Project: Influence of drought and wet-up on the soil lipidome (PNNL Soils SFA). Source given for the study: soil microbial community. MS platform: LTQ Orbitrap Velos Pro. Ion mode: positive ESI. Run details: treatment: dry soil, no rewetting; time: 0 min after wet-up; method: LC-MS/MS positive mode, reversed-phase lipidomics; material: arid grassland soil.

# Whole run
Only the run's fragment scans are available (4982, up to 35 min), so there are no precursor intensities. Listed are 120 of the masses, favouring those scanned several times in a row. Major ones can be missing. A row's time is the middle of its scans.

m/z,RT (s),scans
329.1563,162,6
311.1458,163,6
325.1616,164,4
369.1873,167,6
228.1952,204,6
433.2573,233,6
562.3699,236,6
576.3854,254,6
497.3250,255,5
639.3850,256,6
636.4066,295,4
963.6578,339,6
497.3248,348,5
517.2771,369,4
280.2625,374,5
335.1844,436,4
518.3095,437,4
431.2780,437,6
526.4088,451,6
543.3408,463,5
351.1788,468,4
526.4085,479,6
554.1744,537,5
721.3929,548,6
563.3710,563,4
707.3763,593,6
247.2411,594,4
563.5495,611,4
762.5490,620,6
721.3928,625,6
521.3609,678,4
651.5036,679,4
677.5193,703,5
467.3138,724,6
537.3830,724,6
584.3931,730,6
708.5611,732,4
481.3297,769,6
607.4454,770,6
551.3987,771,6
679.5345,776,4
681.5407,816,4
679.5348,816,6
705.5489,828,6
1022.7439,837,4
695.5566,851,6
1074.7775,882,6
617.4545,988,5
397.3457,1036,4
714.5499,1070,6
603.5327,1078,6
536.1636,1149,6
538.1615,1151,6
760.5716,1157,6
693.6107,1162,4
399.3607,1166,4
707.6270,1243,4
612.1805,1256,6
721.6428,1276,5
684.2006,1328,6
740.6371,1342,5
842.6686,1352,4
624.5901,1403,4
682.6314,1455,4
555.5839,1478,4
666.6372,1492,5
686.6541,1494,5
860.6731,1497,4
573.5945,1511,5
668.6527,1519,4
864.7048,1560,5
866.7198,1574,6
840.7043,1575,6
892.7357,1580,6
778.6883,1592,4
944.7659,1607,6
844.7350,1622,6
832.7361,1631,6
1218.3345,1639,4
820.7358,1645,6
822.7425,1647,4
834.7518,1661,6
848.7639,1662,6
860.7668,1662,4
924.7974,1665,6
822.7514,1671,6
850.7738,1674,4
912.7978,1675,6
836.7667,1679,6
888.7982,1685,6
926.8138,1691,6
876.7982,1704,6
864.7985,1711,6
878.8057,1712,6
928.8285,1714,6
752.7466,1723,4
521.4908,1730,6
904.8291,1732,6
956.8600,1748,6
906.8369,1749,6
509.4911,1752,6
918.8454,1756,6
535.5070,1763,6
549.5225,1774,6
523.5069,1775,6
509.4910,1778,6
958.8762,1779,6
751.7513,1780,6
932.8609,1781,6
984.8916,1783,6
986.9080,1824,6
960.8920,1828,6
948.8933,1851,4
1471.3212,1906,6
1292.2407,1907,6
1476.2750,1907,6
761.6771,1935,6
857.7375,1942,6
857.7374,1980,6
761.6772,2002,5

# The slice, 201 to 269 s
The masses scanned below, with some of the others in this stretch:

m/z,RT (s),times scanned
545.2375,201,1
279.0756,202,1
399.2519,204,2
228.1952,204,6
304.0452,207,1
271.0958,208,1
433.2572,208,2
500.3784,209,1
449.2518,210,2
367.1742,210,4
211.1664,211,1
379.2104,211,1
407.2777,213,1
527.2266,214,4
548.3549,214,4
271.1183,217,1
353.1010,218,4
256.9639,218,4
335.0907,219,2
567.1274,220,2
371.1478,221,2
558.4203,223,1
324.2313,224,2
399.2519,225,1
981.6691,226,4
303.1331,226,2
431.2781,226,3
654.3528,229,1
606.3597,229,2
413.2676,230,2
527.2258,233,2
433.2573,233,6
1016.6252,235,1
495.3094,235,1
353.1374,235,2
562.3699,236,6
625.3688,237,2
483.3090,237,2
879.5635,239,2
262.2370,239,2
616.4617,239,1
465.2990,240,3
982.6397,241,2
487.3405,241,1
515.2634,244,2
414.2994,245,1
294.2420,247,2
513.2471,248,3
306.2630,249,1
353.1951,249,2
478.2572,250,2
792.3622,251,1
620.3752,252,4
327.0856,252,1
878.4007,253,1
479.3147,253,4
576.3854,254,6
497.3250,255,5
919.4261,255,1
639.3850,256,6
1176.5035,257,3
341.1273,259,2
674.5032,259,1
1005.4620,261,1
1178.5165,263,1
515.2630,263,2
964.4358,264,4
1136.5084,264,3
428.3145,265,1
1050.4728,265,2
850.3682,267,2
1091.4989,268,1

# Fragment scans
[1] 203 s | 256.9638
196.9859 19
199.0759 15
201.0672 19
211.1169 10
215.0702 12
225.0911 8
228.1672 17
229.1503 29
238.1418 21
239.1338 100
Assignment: Reads as inorganic or metal-containing ion. This scan alone may not settle the call. Confidence 0.78.

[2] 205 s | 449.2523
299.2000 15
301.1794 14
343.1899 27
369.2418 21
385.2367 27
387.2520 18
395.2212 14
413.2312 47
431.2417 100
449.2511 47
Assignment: Likely formula C25H36O7 ([M+H]+, ion C25H37O7+). Confidence 0.95.
Peak assignments:
  299.2000 C20H27O2+
  301.1794 C19H25O3+
  343.1899 C21H27O4+
  369.2418 C24H33O3+ (CH4O4 lost)
  385.2367 C24H33O4+ (CH2O2 + H2O lost)
  387.2520 C24H35O4+ (CH2O3 lost)
  395.2212 C25H31O4+ (3 H2O lost)
  413.2312 C25H33O5+ (2 H2O lost)
  431.2417 C25H35O6+ (H2O lost)
  449.2511 C25H37O7+ (precursor)

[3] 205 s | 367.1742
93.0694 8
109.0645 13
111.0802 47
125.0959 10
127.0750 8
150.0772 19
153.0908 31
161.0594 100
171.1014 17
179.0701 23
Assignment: Likely formula C19H26O7 ([M+H]+, ion C19H27O7+). Confidence 0.80.
Peak assignments:
  93.0694 C7H9+
  109.0645 C7H9O+
  111.0802 C7H11O+
  125.0959 C8H13O+
  127.0750 C7H11O2+
  153.0908 C9H13O2+
  161.0594 C10H9O2+
  171.1014 C9H15O3+
  179.0701 C10H11O3+

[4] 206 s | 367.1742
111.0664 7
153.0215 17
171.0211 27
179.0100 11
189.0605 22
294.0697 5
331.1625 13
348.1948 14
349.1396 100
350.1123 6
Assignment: Tentative composition C19H27O7+. This scan alone may not settle the call. Much of the strong signal is not assigned to this ion.

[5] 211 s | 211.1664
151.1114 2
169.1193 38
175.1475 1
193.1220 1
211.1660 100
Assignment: Precursor loses C3H6 to 169.1193.

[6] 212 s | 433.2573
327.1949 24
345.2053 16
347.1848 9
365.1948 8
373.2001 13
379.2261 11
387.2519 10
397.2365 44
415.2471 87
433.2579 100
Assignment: The ion is C25H37O6+. Confidence 0.99.
Peak assignments:
  327.1949 C21H27O3+
  345.2053 C21H29O4+ (C4H8O2 lost)
  347.1848 C20H27O5+ (C5H10O lost)
  365.1948 C20H29O6+ (C5H8 lost)
  373.2001 C22H29O5+ (C3H8O lost)
  379.2261 C25H31O3+ (3 H2O lost)
  387.2519 C24H35O4+ (CH2O2 lost)
  397.2365 C25H33O4+ (2 H2O lost)
  415.2471 C25H35O5+ (H2O lost)
  433.2579 C25H37O6+ (precursor)

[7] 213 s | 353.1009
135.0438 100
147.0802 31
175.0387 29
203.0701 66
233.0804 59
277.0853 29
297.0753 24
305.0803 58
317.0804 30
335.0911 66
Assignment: The ion is C20H17O6+. Confidence 1.00.
Peak assignments:
  135.0438 C8H7O2+
  147.0802 C10H11O+
  175.0387 C10H7O3+
  203.0701 C12H11O3+
  233.0804 C13H13O4+
  277.0853 C18H13O3+ (C2H4O3 lost)
  297.0753 C17H13O5+ (C3H4O lost)
  305.0803 C19H13O4+ (CH4O2 lost)
  317.0804 C20H13O4+ (2 H2O lost)
  335.0911 C20H15O5+ (H2O lost)

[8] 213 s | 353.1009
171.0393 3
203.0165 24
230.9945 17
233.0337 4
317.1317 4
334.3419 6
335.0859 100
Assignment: The ion is C20H17O6+. This scan alone may not settle the call.

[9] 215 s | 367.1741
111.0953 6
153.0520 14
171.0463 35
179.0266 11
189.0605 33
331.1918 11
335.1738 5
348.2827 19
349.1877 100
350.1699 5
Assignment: Tentative composition C19H27O7+. This scan alone may not settle the call. Much of the strong signal is not assigned to this ion.

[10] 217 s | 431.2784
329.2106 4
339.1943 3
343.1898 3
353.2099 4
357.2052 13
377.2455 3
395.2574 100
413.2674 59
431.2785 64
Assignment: The ion is C26H39O5+. Confidence 1.00.
Peak assignments:
  329.2106 C21H29O3+
  357.2052 C22H29O4+ (C4H10O lost)
  395.2574 C26H35O3+ (2 H2O lost)
  413.2674 C26H37O4+ (H2O lost)
  431.2785 C26H39O5+ (precursor)

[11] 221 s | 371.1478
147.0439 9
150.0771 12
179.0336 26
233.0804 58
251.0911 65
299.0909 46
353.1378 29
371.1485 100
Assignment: The ion is C21H23O6+. Confidence 1.00.
Peak assignments:
  147.0439 C9H7O2+
  179.0336 C9H7O4+
  233.0804 C13H13O4+
  251.0911 C13H15O5+
  299.0909 C17H15O5+ (C4H8O lost)
  353.1378 C21H21O5+ (H2O lost)
  371.1485 C21H23O6+ (precursor)

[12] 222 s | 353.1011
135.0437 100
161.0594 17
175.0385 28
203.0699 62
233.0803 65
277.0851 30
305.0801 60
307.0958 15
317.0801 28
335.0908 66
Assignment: The ion is C20H17O6+. Confidence 1.00.
Peak assignments:
  135.0437 C8H7O2+
  161.0594 C10H9O2+
  175.0385 C10H7O3+
  203.0699 C12H11O3+
  233.0803 C13H13O4+
  277.0851 C18H13O3+ (C2H4O3 lost)
  305.0801 C19H13O4+ (CH4O2 lost)
  307.0958 C19H15O4+ (CH2O2 lost)
  317.0801 C20H13O4+ (2 H2O lost)
  335.0908 C20H15O5+ (H2O lost)

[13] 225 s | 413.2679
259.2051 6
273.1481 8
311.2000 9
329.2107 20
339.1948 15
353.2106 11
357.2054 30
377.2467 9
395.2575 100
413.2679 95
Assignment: The ion is C26H37O4+. Confidence 0.99.
Peak assignments:
  259.2051 C18H27O+
  273.1481 C17H21O3+
  311.2000 C21H27O2+
  329.2107 C21H29O3+ (C5H8O lost)
  339.1948 C22H27O3+ (C4H10O lost)
  353.2106 C23H29O3+ (C3H8O lost)
  357.2054 C22H29O4+ (C4H8 lost)
  377.2467 C26H33O2+ (2 H2O lost)
  395.2575 C26H35O3+ (H2O lost)
  413.2679 C26H37O4+ (precursor)

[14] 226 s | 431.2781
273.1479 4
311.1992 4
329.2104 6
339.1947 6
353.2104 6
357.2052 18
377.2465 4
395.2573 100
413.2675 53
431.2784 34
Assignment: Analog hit: a known compound | CC1CC2OC3(OC2C(C)(C)O)C1C1(C)CCC24CC25CCC(O)C(C)(C)C5CC=C4C1(C)C3O | [M+H]+ | delta -56.0626 | -C4H8. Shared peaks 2, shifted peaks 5. So [M+H]+ of C26H38O5. The link is tentative.
Peak assignments:
  377.2465 C26H33O2+ (3 H2O lost)
  395.2573 C26H35O3+ (2 H2O lost)
  413.2675 C26H37O4+ (H2O lost)
  431.2784 C26H39O5+ (precursor)

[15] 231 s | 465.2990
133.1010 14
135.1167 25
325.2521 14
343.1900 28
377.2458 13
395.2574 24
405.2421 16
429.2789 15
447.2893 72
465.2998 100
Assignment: The ion is C30H41O4+. Confidence 0.92.
Peak assignments:
  133.1010 C10H13+
  135.1167 C10H15+
  325.2521 C23H33O+
  343.1900 C21H27O4+
  377.2458 C26H33O2+ (C4H8O2 lost)
  395.2574 C26H35O3+ (C4H6O lost)
  405.2421 C27H33O3+ (C3H8O lost)
  429.2789 C30H37O2+ (2 H2O lost)
  447.2893 C30H39O3+ (H2O lost)
  465.2998 C30H41O4+ (precursor)

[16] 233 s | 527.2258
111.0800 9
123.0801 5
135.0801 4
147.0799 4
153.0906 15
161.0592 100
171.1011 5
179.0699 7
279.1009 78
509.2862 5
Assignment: Candidate ion formulas, none certain: C29H35O9+, score 0.81. If C29H35O9+: peaks explained: 279.1009 C18H15O3+, 179.0699 C10H11O3+, 171.1011 C9H15O3+, 161.0592 C10H9O2+, 153.0906 C9H13O2+, 147.0799 C10H11O+, 135.0801 C9H11O+, 123.0801 C8H11O+, 111.0800 C7H11O+.

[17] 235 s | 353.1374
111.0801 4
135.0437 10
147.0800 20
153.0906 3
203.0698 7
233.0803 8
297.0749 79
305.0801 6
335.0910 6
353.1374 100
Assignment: Likely formula C21H20O5 ([M+H]+, ion C21H21O5+). Confidence 0.94.
Chance of each structure for C21H20O5 [M+H]+:
  18% Gancaonin G, COc1cc2occ(-c3ccc(O)cc3)c(=O)c2c(O)c1CC=C(C)C
  4% COc1cc(O)c2c(=O)c(-c3ccc(O)cc3)coc2c1CC=C(C)C
  78% none of these
Peak assignments:
  111.0801 C7H11O+
  135.0437 C8H7O2+
  147.0800 C10H11O+
  203.0698 C12H11O3+
  233.0803 C13H13O4+
  297.0749 C17H13O5+ (C4H8 lost)
  305.0801 C19H13O4+
  353.1374 C21H21O5+ (precursor)

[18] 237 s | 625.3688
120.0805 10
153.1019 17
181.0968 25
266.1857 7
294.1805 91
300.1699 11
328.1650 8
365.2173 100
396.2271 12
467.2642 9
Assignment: Likely formula C33H48N6O6 ([M+H]+, ion C33H49N6O6+). Confidence 0.99. Likely class: Carboxylic acids and derivatives.
Peak assignments:
  120.0805 C8H10N+
  153.1019 C8H13N2O+
  181.0968 C9H13N2O2+
  266.1857 C14H24N3O2+
  294.1805 C15H24N3O3+
  300.1699 C17H22N3O2+
  328.1650 C18H22N3O3+
  365.2173 C18H29N4O4+
  396.2271 C23H30N3O3+
  467.2642 C26H35N4O4+

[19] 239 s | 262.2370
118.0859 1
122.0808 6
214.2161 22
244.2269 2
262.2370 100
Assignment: Likely formula C14H31NO3 ([M+H]+, ion C14H32NO3+). Confidence 0.83.
Chance of each structure for C14H31NO3 [M+H]+:
  49% N,N-bis(2-hydroxyethyl)decan-1-amine oxide, CCCCCCCCCC[N+]([O-])(CCO)CCO
  51% none of these
Peak assignments:
  118.0859 C5H12NO2+
  122.0808 C4H12NO3+
  214.2161 C13H28NO+ (CH4O2 lost)
  244.2269 C14H30NO2+ (H2O lost)
  262.2370 C14H32NO3+ (precursor)

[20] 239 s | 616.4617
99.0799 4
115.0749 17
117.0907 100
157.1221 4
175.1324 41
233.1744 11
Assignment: [M+NH4]+ of C30H62O11: PPG (10), CC(O)COC(C)COC(C)COC(C)COC(C)COC(C)COC(C)COC(C)COC(C)COC(C)CO, or an isomer much like it. Confidence 0.95.
Chance of each structure for C30H62O11 [M+NH4]+:
  48% PPG (10), CC(O)COC(C)COC(C)COC(C)COC(C)COC(C)COC(C)COC(C)COC(C)COC(C)CO
  10% CC(O)COC(C)COC(C)COC(C)COC(C)COCC(C)OCC(C)OCC(C)OCC(C)OCC(C)O
  42% none of these
Peak assignments:
  115.0749 C6H11O2+
  117.0907 C6H13O2+
  175.1324 C9H19O3+
  233.1744 C12H25O4+

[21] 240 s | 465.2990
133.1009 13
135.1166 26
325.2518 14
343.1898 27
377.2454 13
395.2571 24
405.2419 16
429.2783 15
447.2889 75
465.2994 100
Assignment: The ion is C30H41O4+. Confidence 0.92.
Peak assignments:
  133.1009 C10H13+
  135.1166 C10H15+
  325.2518 C23H33O+
  343.1898 C21H27O4+
  377.2454 C26H33O2+ (C4H8O2 lost)
  395.2571 C26H35O3+ (C4H6O lost)
  405.2419 C27H33O3+ (C3H8O lost)
  429.2783 C30H37O2+ (2 H2O lost)
  447.2889 C30H39O3+ (H2O lost)
  465.2994 C30H41O4+ (precursor)

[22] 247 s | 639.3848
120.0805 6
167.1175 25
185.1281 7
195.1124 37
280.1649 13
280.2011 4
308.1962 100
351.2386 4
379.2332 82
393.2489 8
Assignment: Tentative composition C34H51N6O6+. Confidence 0.82. Likely class: Carboxylic acids and derivatives.
Peak assignments:
  120.0805 C8H10N+
  167.1175 C9H15N2O+
  185.1281 C9H17N2O2+
  195.1124 C10H15N2O2+
  280.1649 C14H22N3O3+
  280.2011 C15H26N3O2+
  308.1962 C16H26N3O3+
  351.2386 C18H31N4O3+
  379.2332 C19H31N4O4+
  393.2489 C20H33N4O4+

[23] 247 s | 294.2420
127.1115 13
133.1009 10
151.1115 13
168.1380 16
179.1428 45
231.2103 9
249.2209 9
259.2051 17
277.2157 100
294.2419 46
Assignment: The ion is C18H32NO2+. Confidence 1.00.
Peak assignments:
  127.1115 C8H15O+
  133.1009 C10H13+
  151.1115 C10H15O+
  168.1380 C10H18NO+
  179.1428 C12H19O+
  231.2103 C17H27+ (CH5NO2 lost)
  249.2209 C17H29O+ (CH3NO lost)
  259.2051 C18H27O+ (H2O + NH3 lost)
  277.2157 C18H29O2+ (NH3 lost)
  294.2419 C18H32NO2+ (precursor)

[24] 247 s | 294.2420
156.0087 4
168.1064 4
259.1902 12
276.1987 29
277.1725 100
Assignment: The ion is C18H32NO2+. This scan alone may not settle the call. Much of the strong signal is not assigned to this ion.

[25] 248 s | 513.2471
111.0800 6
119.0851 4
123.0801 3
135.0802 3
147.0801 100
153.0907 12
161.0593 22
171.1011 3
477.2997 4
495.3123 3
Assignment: Candidate ion formulas, none certain: C29H37O8+, score 0.75. If C29H37O8+: peaks explained: 161.0593 C10H9O2+, 153.0907 C9H13O2+, 147.0801 C10H11O+, 119.0851 C9H11+, 111.0800 C7H11O+.

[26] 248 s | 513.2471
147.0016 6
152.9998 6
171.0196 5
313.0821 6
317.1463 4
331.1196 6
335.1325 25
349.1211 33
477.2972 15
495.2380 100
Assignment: Precursor loses H2O to 495.2380.

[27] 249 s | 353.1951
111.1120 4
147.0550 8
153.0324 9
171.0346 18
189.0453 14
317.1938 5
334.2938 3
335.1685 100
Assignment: The ion is C19H29O6+. This scan alone may not settle the call. Much of the strong signal is not assigned to this ion.

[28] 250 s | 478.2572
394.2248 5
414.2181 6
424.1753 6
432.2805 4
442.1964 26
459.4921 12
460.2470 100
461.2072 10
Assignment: Likely formula C29H35NO5 ([M+H]+, ion C29H36NO5+). This scan alone may not settle the call. Confidence 0.71.
Chance of each structure for C29H35NO5 [M+H]+:
  33% Cytochalasin A, C=C1C(C)C2C(Cc3ccccc3)NC(=O)C23OC(=O)C=CC(=O)CCCC(C)CC=CC3C1O
  67% none of these
Peak assignments:
  460.2470 C29H34NO4+ (H2O lost)

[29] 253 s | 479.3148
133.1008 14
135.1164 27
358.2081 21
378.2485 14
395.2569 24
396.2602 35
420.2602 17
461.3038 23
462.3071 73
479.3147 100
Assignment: Precursor loses H2O to 461.3038. By mass alone: 135.1164 C10H15+, 133.1008 C10H13+.

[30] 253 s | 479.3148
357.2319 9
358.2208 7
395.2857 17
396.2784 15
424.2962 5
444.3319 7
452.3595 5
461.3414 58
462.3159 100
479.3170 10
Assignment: Tentative composition C31H43O4+. Another ion of the same compound would help confirm this.

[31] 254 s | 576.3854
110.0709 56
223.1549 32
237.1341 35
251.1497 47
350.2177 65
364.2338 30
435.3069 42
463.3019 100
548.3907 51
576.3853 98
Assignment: Likely formula C29H49N7O5 ([M+H]+, ion C29H50N7O5+). Confidence 0.88.
Peak assignments:
  110.0709 C5H8N3+
  223.1549 C11H19N4O+
  237.1341 C11H17N4O2+
  251.1497 C12H19N4O2+
  350.2177 C17H28N5O3+
  364.2338 C18H30N5O3+
  435.3069 C22H39N6O3+
  463.3019 C23H39N6O4+
  548.3907 C28H50N7O4+ (CO lost)
  576.3853 C29H50N7O5+ (precursor)

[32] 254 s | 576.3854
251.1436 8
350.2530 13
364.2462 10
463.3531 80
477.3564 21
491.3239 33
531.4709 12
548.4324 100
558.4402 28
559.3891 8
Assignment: Tentative composition C29H50N7O5+. This scan alone may not settle the call.

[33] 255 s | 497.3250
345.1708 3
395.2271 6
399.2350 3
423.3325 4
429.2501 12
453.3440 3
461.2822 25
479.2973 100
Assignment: The ion is C31H45O5+. This scan alone may not settle the call. Much of the strong signal is not assigned to this ion.

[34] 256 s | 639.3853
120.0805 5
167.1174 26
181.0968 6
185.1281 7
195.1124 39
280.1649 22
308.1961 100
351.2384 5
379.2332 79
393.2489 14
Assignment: Tentative composition C34H51N6O6+. Confidence 0.82.
Peak assignments:
  120.0805 C8H10N+
  167.1174 C9H15N2O+
  181.0968 C9H13N2O2+
  185.1281 C9H17N2O2+
  195.1124 C10H15N2O2+
  280.1649 C14H22N3O3+
  308.1961 C16H26N3O3+
  351.2384 C18H31N4O3+
  379.2332 C19H31N4O4+
  393.2489 C20H33N4O4+

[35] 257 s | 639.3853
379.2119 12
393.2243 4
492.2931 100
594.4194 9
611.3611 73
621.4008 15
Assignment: Tentative composition C34H51N6O6+. This scan alone may not settle the call. Confidence 0.81.
Peak assignments:
  492.2931 C25H40N4O6+•

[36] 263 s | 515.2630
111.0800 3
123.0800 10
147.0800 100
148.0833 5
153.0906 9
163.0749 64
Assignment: Candidate ion formulas, none certain: C29H39O8+, score 0.64; C30H35N4O4+, score 0.13. If C29H39O8+: assigned product ions: 163.0749 C10H11O2+, 153.0906 C9H13O2+, 147.0800 C10H11O+, 123.0800 C8H11O+.

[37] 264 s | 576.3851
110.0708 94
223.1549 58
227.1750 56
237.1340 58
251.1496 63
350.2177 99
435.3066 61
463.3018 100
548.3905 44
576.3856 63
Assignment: Likely formula C29H49N7O5 ([M+H]+, ion C29H50N7O5+). Confidence 0.88.
Peak assignments:
  110.0708 C5H8N3+
  223.1549 C11H19N4O+
  227.1750 C12H23N2O2+
  237.1340 C11H17N4O2+
  251.1496 C12H19N4O2+
  350.2177 C17H28N5O3+
  435.3066 C22H39N6O3+
  463.3018 C23H39N6O4+
  548.3905 C28H50N7O4+ (CO lost)
  576.3856 C29H50N7O5+ (precursor)

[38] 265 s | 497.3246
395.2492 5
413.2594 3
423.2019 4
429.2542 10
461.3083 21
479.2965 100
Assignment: The ion is C31H45O5+. This scan alone may not settle the call. Much of the strong signal is not assigned to this ion.

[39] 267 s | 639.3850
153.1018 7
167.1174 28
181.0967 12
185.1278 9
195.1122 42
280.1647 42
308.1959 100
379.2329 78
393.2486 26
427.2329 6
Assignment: Tentative composition C34H51N6O6+. Confidence 0.82. Likely class: Carboxylic acids and derivatives.
Peak assignments:
  153.1018 C8H13N2O+
  167.1174 C9H15N2O+
  181.0967 C9H13N2O2+
  185.1278 C9H17N2O2+
  195.1122 C10H15N2O2+
  280.1647 C14H22N3O3+
  308.1959 C16H26N3O3+
  379.2329 C19H31N4O4+
  393.2486 C20H33N4O4+
  427.2329 C23H31N4O4+

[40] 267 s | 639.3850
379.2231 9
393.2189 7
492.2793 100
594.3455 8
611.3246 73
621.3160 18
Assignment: Tentative composition C34H51N6O6+. This scan alone may not settle the call. Confidence 0.81.
Peak assignments:
  492.2793 C24H38N5O6+

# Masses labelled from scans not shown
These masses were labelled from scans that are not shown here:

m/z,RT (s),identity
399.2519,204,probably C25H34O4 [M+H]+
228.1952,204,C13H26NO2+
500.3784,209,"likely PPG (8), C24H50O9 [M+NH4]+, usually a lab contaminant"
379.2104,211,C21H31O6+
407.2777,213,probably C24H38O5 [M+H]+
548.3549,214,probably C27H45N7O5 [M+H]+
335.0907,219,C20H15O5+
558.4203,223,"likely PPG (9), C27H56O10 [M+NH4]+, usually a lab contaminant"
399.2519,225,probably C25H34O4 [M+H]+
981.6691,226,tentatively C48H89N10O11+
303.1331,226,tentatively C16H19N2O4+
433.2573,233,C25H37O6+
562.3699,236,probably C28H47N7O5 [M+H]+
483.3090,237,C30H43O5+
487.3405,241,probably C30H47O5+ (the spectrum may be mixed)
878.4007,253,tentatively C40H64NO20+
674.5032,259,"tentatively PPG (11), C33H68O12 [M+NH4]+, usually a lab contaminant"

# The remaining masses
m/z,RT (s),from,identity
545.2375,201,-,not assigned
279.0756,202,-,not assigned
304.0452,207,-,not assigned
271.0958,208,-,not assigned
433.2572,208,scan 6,C25H37O6+
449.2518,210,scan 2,probably C25H36O7 [M+H]+
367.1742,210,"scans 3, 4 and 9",probably C19H26O7 [M+H]+
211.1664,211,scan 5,not assigned
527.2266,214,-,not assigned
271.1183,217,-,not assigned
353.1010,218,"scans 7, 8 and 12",C20H17O6+
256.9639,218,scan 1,probably an inorganic or metal-containing ion
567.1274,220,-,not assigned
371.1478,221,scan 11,C21H23O6+
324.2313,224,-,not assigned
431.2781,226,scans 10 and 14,probably C26H38O5 [M+H]+
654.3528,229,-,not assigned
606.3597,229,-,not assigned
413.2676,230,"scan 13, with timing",probably [M+H-H2O]+ of the molecule that gives 431.2781 (C26H38O5)
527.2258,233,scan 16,not assigned
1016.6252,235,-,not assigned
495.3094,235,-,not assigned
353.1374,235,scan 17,probably C21H20O5 [M+H]+
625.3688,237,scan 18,probably C33H48N6O6 [M+H]+
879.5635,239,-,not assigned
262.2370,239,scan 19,probably C14H31NO3 [M+H]+
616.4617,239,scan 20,"PPG (10) or an isomer, C30H62O11 [M+NH4]+, usually a lab contaminant"
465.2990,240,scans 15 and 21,C30H41O4+
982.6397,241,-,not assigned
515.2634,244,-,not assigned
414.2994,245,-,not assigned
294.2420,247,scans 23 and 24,C18H32NO2+
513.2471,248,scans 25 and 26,not assigned
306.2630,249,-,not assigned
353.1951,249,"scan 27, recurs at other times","probably C19H29O6+ (the spectrum may be mixed) (perhaps background, or a peak's tail)"
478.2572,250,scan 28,probably C29H35NO5 [M+H]+
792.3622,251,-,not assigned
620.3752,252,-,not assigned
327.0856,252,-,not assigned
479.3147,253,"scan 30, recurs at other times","tentatively C31H43O4+ (perhaps background, or a peak's tail)"
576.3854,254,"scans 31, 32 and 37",probably C29H49N7O5 [M+H]+
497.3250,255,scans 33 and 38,probably C31H45O5+ (the spectrum may be mixed)
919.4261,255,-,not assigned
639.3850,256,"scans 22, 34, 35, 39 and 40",tentatively C34H51N6O6+
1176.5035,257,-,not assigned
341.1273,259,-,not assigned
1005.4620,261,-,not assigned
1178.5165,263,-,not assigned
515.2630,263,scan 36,not assigned
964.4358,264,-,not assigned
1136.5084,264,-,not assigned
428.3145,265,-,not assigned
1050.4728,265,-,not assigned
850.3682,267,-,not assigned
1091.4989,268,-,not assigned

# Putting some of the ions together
- At 226 s, 2 masses probably come from one molecule, C26H38O5: 431.2781 [M+H]+ and 413.2676 [M+H-H2O]+.